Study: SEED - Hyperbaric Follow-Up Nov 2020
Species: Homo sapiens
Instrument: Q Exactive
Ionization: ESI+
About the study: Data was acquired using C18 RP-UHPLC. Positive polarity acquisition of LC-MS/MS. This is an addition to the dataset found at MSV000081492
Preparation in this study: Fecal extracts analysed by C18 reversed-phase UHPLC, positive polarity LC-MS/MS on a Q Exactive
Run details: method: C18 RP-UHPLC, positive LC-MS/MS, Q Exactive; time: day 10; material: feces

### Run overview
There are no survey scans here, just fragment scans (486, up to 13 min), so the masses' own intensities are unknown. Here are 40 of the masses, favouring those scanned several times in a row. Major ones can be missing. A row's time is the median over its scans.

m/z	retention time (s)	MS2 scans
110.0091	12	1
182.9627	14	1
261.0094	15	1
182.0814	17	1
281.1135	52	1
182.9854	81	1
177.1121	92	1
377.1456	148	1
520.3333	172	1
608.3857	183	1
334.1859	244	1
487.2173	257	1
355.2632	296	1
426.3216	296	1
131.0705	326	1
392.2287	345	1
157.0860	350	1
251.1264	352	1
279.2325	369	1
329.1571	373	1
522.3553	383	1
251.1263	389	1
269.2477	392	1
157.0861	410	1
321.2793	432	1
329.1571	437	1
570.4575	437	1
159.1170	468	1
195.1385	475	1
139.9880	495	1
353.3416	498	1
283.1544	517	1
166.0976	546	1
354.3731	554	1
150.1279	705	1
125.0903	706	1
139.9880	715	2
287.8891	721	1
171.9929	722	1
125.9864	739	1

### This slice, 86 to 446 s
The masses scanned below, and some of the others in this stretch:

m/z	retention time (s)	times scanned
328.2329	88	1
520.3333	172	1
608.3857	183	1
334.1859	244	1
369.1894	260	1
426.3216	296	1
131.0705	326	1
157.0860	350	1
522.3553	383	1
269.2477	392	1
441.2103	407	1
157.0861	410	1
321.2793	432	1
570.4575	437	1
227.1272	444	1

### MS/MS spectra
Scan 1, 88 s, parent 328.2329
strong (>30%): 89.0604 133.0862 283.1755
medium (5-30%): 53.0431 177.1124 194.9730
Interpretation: Tentatively CCOCCOCCOCCOCCOCCOCCO (C14H30O7, [M+NH4]+). (p = 0.63). Class: Organooxygen compounds.
Assigned peaks:
- 283.1755 C12H27O7+ (C2H7N lost)
- 177.1124 C8H17O4+
- 133.0862 C6H13O3+
- 89.0604 C4H9O2+
Candidates for C14H30O7 [M+NH4]+, with the chance of each:
- CCOCCOCCOCCOCCOCCOCCO 63%
- none of these 37%

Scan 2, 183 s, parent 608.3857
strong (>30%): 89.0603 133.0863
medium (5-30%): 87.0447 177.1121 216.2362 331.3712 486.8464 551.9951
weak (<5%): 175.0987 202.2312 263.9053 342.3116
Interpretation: Tentatively HO-PEG13-OH, OCCOCCOCCOCCOCCOCCOCCOCCOCCOCCOCCOCCOCCO (C26H54O14, [M+NH4]+). This spectrum alone may not be enough to confirm it. (p = 0.52).
Assigned peaks:
- 177.1121 C8H17O4+
- 133.0863 C6H13O3+
- 89.0603 C4H9O2+
- 87.0447 C4H7O2+
Candidates for C26H54O14 [M+NH4]+, with the chance of each:
- HO-PEG13-OH, OCCOCCOCCOCCOCCOCCOCCOCCOCCOCCOCCOCCOCCO 52%
- none of these 48%

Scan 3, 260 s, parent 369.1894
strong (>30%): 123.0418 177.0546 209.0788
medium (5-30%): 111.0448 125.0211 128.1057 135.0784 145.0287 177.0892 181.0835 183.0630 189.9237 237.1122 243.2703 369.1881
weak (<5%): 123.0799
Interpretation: Small ions: 111.0448 C6H7O2+. Formula candidates: C17H30NaO7+ 0.08. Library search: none.

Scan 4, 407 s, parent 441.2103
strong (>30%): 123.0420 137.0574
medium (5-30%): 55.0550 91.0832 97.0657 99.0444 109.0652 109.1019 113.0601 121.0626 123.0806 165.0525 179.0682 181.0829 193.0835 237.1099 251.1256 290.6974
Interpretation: Best ion formula, uncertain: C20H34NaO9+. (p = 0.65).
Assigned peaks:
- 251.1256 C12H20NaO4+ (C8H14O5 lost)
- 237.1099 C11H18NaO4+
- 193.0835 C9H14NaO3+
- 179.0682 C8H12NaO3+
- 165.0525 C7H10NaO3+
- 137.0574 C6H10NaO2+
- 123.0420 C5H8NaO2+
- 121.0626 C6H10NaO+
- 113.0601 C6H9O2+
- 109.1019 C8H13+
- 109.0652 C7H9O+
- 99.0444 C5H7O2+
- 97.0657 C6H9O+
- 55.0550 C4H7+

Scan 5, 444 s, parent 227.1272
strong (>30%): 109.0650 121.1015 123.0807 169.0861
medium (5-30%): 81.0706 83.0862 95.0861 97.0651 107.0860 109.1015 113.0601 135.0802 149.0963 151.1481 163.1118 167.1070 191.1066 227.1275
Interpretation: Likely formula C12H18O4 ([M+H]+, ion C12H19O4+). (p = 0.74).
Assigned peaks:
- 227.1275 precursor
- 191.1066 C12H15O2+ (2 H2O lost)
- 169.0861 C9H13O3+ (C3H6O lost)
- 167.1070 C10H15O2+ (C2H4O2 lost)
- 163.1118 C11H15O+ (CH2O2 + H2O lost)
- 149.0963 C10H13O+ (C2H6O3 lost)
- 135.0802 C9H11O+ (C3H8O3 lost)
- 121.1015 C9H13+ (C3H6O4 lost)
- 113.0601 C6H9O2+ (C6H10O2 lost)
- 109.1015 C8H13+ (C4H6O4 lost)
- 109.0650 C7H9O+ (C5H10O3 lost)
- 107.0860 C8H11+ (C4H8O4 lost)
- 97.0651 C6H9O+ (C6H10O3 lost)
- 95.0861 C7H11+ (C5H8O4 lost)
- 83.0862 C6H11+ (C6H8O4 lost)
- 81.0706 C6H9+ (C6H10O4 lost)

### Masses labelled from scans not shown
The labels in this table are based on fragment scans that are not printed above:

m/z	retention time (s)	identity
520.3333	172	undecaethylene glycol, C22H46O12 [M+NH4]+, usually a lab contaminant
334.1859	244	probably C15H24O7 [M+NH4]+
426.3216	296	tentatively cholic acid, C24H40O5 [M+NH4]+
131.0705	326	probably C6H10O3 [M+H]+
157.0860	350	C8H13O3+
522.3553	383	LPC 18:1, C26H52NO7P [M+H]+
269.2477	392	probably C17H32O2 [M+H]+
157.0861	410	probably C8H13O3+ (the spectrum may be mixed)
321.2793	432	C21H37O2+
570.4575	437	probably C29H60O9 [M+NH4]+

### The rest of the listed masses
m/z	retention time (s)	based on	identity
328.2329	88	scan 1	tentatively CCOCCOCCOCCOCCOCCOCCO, C14H30O7 [M+NH4]+, usually a lab contaminant
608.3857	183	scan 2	tentatively HO-PEG13-OH, C26H54O14 [M+NH4]+, usually a lab contaminant
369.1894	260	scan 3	unknown
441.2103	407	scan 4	tentatively C20H34NaO9+
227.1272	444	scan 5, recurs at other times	probably C12H18O4 [M+H]+ (perhaps background, or a peak's tail)